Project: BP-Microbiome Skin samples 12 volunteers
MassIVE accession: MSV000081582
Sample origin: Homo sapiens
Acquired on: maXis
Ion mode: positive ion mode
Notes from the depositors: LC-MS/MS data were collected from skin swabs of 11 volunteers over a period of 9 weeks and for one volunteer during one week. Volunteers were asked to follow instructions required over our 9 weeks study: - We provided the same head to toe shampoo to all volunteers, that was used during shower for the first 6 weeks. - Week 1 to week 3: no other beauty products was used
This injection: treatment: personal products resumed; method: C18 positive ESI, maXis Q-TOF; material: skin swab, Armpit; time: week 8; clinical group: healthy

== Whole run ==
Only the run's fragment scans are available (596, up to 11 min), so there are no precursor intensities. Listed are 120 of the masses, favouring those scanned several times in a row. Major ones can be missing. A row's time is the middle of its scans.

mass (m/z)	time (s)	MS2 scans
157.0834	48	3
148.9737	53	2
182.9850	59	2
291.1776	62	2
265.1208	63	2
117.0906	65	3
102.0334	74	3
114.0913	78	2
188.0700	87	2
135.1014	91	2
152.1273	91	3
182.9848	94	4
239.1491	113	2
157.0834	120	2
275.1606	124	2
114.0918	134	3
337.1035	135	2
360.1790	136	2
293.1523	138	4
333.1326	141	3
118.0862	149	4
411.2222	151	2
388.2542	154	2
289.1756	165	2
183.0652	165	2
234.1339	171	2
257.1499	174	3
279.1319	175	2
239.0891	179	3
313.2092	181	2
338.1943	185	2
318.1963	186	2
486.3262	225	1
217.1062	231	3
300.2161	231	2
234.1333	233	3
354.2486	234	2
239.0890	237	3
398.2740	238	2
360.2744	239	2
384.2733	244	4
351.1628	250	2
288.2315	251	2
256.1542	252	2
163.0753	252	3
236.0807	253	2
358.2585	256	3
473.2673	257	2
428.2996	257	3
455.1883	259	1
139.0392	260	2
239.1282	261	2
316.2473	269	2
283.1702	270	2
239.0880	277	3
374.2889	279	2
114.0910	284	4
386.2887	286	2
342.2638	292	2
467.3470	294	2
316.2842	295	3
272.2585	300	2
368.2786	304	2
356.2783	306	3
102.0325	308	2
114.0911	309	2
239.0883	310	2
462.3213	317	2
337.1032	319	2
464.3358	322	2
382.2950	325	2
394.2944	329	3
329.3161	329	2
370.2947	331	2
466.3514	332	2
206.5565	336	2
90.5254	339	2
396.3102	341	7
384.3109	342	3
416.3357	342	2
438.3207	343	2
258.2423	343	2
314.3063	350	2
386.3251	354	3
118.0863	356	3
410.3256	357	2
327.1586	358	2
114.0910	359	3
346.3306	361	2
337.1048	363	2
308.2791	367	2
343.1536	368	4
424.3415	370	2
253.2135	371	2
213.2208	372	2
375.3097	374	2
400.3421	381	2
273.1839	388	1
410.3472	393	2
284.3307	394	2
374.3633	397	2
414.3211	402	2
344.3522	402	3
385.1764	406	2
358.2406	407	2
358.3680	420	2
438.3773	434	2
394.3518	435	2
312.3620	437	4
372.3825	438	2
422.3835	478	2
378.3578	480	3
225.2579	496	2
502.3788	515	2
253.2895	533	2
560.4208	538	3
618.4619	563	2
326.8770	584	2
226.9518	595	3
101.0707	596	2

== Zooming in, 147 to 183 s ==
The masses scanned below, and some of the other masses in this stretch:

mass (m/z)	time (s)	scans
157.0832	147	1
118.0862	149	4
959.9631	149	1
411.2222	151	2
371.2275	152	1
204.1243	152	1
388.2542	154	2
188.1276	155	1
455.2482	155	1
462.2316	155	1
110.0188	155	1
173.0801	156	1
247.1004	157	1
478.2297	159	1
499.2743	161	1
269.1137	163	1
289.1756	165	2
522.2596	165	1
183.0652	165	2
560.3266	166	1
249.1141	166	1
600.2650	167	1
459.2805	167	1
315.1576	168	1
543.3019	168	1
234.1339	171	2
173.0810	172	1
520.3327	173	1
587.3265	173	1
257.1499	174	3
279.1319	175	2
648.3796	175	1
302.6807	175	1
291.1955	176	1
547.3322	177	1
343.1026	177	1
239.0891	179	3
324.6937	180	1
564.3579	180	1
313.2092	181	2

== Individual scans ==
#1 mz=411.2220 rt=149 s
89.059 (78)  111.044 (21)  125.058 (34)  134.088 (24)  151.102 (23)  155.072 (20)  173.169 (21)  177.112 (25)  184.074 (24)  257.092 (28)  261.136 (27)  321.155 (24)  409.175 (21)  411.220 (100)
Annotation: Low-mass fragments fit 89.059 C4H9O2+. Often a marker: 89.059 (polyethylene glycol unit); isomers are possible.

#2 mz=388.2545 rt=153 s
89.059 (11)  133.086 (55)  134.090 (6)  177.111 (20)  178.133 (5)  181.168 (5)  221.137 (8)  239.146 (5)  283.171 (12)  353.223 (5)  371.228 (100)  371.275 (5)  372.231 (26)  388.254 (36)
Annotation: [M+NH4]+ of C16H34O9, probably Octaethylene glycol, OCCOCCOCCOCCOCCOCCOCCOCCO. This scan alone may not settle the call.
Structure candidates for C16H34O9 [M+NH4]+, most likely first:
- Octaethylene glycol, OCCOCCOCCOCCOCCOCCOCCOCCO, p=78%
- something else, p=22%
Fragment ions:
- m/z 89.059 C4H9O2+ from *CCOCCO
- m/z 133.086 C6H13O3+ from *CCOCCOCCO
- m/z 177.111 C8H17O4+ from *CCOCCOCCOCCO
- m/z 371.228 C16H35O9+ loss of NH3
- m/z 388.254 precursor

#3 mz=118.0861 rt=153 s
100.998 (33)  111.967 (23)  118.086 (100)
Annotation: Best ion formula, uncertain: C5H12NO2+. This scan alone may not settle the call.

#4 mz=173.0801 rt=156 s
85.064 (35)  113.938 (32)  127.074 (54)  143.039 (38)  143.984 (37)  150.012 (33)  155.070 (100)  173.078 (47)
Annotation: Best ion formula, uncertain: C8H13O4+.
Fragment ions:
- m/z 85.064 C5H9O+ loss of C3H4O3
- m/z 127.074 C7H11O2+ loss of CH2O2
- m/z 155.070 C8H11O3+ loss of H2O

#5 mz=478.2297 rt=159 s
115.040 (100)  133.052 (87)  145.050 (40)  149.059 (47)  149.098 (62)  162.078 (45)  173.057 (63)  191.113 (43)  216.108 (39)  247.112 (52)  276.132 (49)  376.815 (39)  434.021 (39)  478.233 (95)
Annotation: Composition C21H36NO11+; not identified further. This scan alone may not settle the call.

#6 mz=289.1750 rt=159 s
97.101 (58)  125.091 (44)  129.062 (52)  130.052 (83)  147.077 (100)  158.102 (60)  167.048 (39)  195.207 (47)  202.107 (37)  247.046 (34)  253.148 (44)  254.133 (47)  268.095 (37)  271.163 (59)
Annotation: Ion C13H25N2O5+, likely [M+H]+ of C13H24N2O5; structure open.

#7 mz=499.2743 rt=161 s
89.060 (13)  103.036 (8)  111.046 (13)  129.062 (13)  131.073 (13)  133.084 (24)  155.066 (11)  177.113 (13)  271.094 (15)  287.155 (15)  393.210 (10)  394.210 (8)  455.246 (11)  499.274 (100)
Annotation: Best ion formula, uncertain: C22H43O12+. Another ion of the same compound would help confirm this.

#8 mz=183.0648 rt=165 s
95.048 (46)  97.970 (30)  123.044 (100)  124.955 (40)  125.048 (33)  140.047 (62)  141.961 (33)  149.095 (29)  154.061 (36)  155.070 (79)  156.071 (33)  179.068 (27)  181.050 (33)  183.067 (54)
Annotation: Mass differences fit CO to 155.070, C2H4O2 to 123.044. Formula candidates: C9H11O4+ 0.71. Top candidate: [M+H]+ of C9H10O4. Under C9H11O4+: peaks explained: 155.070 C8H11O3+, 123.044 C7H7O2+, 95.048 C6H7O+. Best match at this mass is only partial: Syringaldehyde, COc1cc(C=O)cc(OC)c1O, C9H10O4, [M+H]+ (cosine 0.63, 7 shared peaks).

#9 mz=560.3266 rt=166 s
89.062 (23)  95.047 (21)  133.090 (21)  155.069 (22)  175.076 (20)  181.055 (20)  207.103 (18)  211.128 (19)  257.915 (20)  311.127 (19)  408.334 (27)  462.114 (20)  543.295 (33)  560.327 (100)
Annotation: Composition C24H50NO13+; not identified further. This scan alone may not settle the call.

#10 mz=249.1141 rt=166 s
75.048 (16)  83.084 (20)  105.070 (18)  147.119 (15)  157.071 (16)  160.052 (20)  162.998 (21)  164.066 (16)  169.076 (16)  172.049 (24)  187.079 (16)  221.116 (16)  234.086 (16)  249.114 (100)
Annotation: Composition C14H17O4+; not identified further. This scan alone may not settle the call. Some main peaks are unassigned, so the spectrum may be mixed.

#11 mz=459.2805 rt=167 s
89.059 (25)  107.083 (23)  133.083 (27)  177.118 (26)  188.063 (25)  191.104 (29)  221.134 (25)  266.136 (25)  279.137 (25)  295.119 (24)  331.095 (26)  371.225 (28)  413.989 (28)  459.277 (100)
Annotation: Composition C20H43O11+; not identified further. This scan alone may not settle the call.

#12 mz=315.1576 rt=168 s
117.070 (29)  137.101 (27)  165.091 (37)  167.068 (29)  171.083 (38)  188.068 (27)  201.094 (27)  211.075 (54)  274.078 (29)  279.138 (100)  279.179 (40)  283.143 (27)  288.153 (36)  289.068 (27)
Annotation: Best ion formula, uncertain: C19H23O4+. Some main peaks are unassigned, so the spectrum may be mixed.

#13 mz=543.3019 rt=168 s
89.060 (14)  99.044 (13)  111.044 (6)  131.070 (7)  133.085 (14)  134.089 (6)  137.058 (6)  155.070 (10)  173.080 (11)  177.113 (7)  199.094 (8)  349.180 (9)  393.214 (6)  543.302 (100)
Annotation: Ion C24H47O13+, likely [M+H]+ of C24H46O13; structure open. This scan alone may not settle the call.
Fragment ions:
- m/z 89.060 C4H9O2+
- m/z 99.044 C5H7O2+
- m/z 111.044 C6H7O2+
- m/z 131.070 C6H11O3+
- m/z 133.085 C6H13O3+
- m/z 137.058 C8H9O2+
- m/z 155.070 C8H11O3+
- m/z 173.080 C8H13O4+
- m/z 177.113 C8H17O4+
- m/z 199.094 C10H15O4+
- m/z 393.214 C18H33O9+ loss of C6H14O4
- m/z 543.302 precursor

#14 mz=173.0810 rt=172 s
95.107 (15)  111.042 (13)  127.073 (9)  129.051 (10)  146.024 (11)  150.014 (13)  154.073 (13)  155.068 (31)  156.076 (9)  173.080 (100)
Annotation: Best ion formula, uncertain: C8H13O4+. Possibly formed in the source.

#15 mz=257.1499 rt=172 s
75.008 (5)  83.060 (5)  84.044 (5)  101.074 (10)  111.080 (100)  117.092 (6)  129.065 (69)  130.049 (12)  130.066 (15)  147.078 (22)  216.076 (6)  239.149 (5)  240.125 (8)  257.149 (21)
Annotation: Ion C12H21N2O4+, likely [M+H]+ of C12H20N2O4; structure open.
Fragment ions:
- m/z 75.008 C2H3O3+ loss of C10H18N2O
- m/z 83.060 C4H7N2+ loss of C8H14O4
- m/z 84.044 C4H6NO+ loss of C8H15NO3
- m/z 111.080 C7H11O+ loss of C5H10N2O3
- m/z 117.092 C6H13O2+ loss of C6H8N2O2
- m/z 129.065 C5H9N2O2+ loss of C7H12O2
- m/z 130.049 C5H8NO3+ loss of C7H13NO
- m/z 147.078 C5H11N2O3+ loss of C7H10O
- m/z 240.125 C12H18NO4+ loss of NH3
- m/z 257.149 precursor

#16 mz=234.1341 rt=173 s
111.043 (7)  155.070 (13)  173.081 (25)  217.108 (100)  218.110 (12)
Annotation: Composition C10H20NO5+; not identified further.
Fragment ions:
- m/z 111.043 C6H7O2+
- m/z 155.070 C8H11O3+
- m/z 173.081 C8H13O4+ loss of C2H7NO
- m/z 217.108 C10H17O5+ loss of NH3

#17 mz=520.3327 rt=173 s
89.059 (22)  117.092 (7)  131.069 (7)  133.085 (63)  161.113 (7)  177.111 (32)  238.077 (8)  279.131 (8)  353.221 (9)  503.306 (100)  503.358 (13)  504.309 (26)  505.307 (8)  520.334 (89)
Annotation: [M+NH4]+ of C22H46O12, probably undecaethylene glycol, OCCOCCOCCOCCOCCOCCOCCOCCOCCOCCOCCO.
Structure candidates for C22H46O12 [M+NH4]+, most likely first:
- undecaethylene glycol, OCCOCCOCCOCCOCCOCCOCCOCCOCCOCCOCCO, p=81%
- something else, p=19%
Fragment ions:
- m/z 89.059 C4H9O2+ from *CCOCCO
- m/z 117.092 C6H13O2+
- m/z 131.069 C6H11O3+
- m/z 133.085 C6H13O3+ from *CCOCCOCCO
- m/z 177.111 C8H17O4+ from *CCOCCOCCOCCO
- m/z 503.306 C22H47O12+ loss of NH3
- m/z 520.334 precursor

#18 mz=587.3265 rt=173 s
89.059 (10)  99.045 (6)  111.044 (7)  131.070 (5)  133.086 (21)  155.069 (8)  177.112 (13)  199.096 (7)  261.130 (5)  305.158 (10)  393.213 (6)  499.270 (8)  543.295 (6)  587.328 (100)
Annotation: Best ion formula, uncertain: C26H51O14+.
Fragment ions:
- m/z 89.059 C4H9O2+
- m/z 99.045 C5H7O2+
- m/z 111.044 C6H7O2+
- m/z 131.070 C6H11O3+
- m/z 133.086 C6H13O3+
- m/z 155.069 C8H11O3+
- m/z 177.112 C8H17O4+
- m/z 199.096 C10H15O4+
- m/z 261.130 C19H17O+
- m/z 305.158 C14H25O7+
- m/z 393.213 C18H33O9+ loss of C8H18O5
- m/z 499.270 C22H43O12+ loss of C4H8O2
- m/z 587.328 precursor

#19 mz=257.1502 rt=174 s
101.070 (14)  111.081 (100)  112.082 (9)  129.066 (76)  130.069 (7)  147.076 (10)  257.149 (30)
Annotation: Ion C12H21N2O4+, likely [M+H]+ of C12H20N2O4; structure open.
Fragment ions:
- m/z 101.070 C4H9N2O+ loss of C8H12O3
- m/z 111.081 C7H11O+ loss of C5H10N2O3
- m/z 129.066 C5H9N2O2+ loss of C7H12O2
- m/z 147.076 C5H11N2O3+ loss of C7H10O
- m/z 257.149 precursor

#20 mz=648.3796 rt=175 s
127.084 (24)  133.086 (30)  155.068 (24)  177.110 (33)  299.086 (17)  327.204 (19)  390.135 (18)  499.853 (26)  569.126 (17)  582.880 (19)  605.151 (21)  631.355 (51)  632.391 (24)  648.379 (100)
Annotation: Best ion formula, uncertain: C28H58NO15+. This spectrum alone may not be enough to confirm it.

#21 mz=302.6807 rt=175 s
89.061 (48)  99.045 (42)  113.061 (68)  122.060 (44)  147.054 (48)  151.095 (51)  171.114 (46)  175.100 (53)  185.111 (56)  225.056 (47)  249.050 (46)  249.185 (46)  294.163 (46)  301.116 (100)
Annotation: Low-mass fragments fit 99.045 C5H7O2+, 89.061 C4H9O2+. Often a marker: 89.061 (polyethylene glycol unit); isomers are possible.

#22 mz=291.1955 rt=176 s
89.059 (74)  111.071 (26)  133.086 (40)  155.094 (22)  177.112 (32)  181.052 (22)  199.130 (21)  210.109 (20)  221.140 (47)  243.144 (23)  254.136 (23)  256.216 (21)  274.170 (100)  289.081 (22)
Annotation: Mass differences fit NH3 to 274.170. Low-mass fragments fit 89.059 C4H9O2+. Often a marker: 89.059 (polyethylene glycol unit); isomers are possible.

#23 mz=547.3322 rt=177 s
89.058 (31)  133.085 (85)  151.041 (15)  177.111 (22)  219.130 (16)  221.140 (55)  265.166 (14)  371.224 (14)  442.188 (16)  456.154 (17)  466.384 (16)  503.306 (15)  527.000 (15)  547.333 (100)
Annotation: [M+H]+ of C24H50O13, probably dodecaethylene glycol, OCCOCCOCCOCCOCCOCCOCCOCCOCCOCCOCCOCCO.

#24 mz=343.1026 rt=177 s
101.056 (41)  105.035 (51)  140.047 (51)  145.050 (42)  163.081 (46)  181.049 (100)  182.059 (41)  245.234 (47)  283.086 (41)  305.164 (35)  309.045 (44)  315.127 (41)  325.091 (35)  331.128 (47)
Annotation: Best ion formula, uncertain: C15H19O9+. This scan alone may not settle the call. Some main peaks are unassigned, so the spectrum may be mixed.

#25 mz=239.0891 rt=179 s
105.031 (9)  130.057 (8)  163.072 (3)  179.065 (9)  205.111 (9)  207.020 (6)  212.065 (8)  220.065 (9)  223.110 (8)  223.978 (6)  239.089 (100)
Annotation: Best ion formula, uncertain: C10H16NaO5+. Another ion of the same compound would help confirm this.

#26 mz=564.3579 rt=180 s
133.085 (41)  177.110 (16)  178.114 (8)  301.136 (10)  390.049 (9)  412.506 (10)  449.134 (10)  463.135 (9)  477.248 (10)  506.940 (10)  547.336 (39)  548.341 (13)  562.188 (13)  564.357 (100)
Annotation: Comes out with scan 23, and together they fit one molecule, C24H50O13, as [M+H]+ there and [M+NH4]+ here. The ion is then C24H54NO13+.

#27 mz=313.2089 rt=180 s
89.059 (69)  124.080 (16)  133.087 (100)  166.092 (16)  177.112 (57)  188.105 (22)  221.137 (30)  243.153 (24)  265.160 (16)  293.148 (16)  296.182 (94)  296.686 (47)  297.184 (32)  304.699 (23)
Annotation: Mass differences fit NH3 to 296.182. Low-mass fragments fit 89.059 C4H9O2+. Often a marker: 89.059 (polyethylene glycol unit); isomers are possible. Formula candidates: C14H30N2NaO4+ 0.13.

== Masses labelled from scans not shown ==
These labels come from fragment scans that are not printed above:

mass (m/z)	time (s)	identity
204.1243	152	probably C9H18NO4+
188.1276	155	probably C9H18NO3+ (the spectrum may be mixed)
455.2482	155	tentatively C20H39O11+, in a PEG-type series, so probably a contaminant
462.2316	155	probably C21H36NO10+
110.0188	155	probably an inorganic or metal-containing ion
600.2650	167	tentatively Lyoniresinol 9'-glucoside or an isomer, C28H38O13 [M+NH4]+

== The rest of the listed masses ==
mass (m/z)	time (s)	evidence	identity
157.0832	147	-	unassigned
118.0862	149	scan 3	tentatively C5H12NO2+
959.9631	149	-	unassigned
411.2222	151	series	probably an ethoxylated polymer, one of a series with steps of C2H4O
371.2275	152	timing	probably [M+H]+ of the molecule that gives 388.2542 (likely Octaethylene glycol), usually a lab contaminant
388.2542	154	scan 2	likely Octaethylene glycol, C16H34O9 [M+NH4]+, usually a lab contaminant
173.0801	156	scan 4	tentatively C8H13O4+
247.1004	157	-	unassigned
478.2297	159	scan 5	probably C21H36NO11+
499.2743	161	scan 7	tentatively C22H43O12+, in a PEG-type series, so probably a contaminant
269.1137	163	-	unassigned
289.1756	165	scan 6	probably C13H24N2O5 [M+H]+
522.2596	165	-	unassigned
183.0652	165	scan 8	unassigned
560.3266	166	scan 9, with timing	probably [M+NH4]+ of the molecule that gives 543.3019 (C24H46O13), in a PEG-type series, so probably a contaminant
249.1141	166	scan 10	probably C14H17O4+ (the spectrum may be mixed)
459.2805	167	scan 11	probably C20H43O11+
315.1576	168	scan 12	tentatively C19H23O4+ (the spectrum may be mixed)
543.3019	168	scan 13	probably C24H46O13 [M+H]+, in a PEG-type series, so probably a contaminant
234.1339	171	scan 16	C10H20NO5+
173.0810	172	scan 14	tentatively C8H13O4+
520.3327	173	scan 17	likely undecaethylene glycol, C22H46O12 [M+NH4]+, usually a lab contaminant
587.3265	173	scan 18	tentatively C26H51O14+, in a PEG-type series, so probably a contaminant
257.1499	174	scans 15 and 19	probably C12H20N2O4 [M+H]+
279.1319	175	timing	probably [M+Na]+ of the molecule that gives 257.1499 (C12H20N2O4)
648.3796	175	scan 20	tentatively C28H58NO15+
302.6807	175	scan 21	unassigned
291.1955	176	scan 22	unassigned
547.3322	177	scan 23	likely dodecaethylene glycol, C24H50O13 [M+H]+, usually a lab contaminant
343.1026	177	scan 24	tentatively C15H19O9+ (the spectrum may be mixed)
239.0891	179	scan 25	tentatively C10H16NaO5+
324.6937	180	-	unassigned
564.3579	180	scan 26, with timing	probably [M+NH4]+ of the molecule that gives 547.3322 (likely dodecaethylene glycol), usually a lab contaminant
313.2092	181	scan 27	unassigned

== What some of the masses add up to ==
- At 154 s, 2 masses probably come from one molecule, likely Octaethylene glycol (C16H34O9), usually a lab contaminant: 388.2542 [M+NH4]+ and 371.2275 [M+H]+.
- At 168 s, 2 masses probably come from one molecule, C24H46O13, in a PEG-type series, so probably a contaminant: 543.3019 [M+H]+ and 560.3266 [M+NH4]+.
- At 174 s, 2 masses probably come from one molecule, C12H20N2O4: 257.1499 [M+H]+ and 279.1319 [M+Na]+.
- At 177 s, 2 masses probably come from one molecule, likely dodecaethylene glycol (C24H50O13), usually a lab contaminant: 547.3322 [M+H]+ and 564.3579 [M+NH4]+.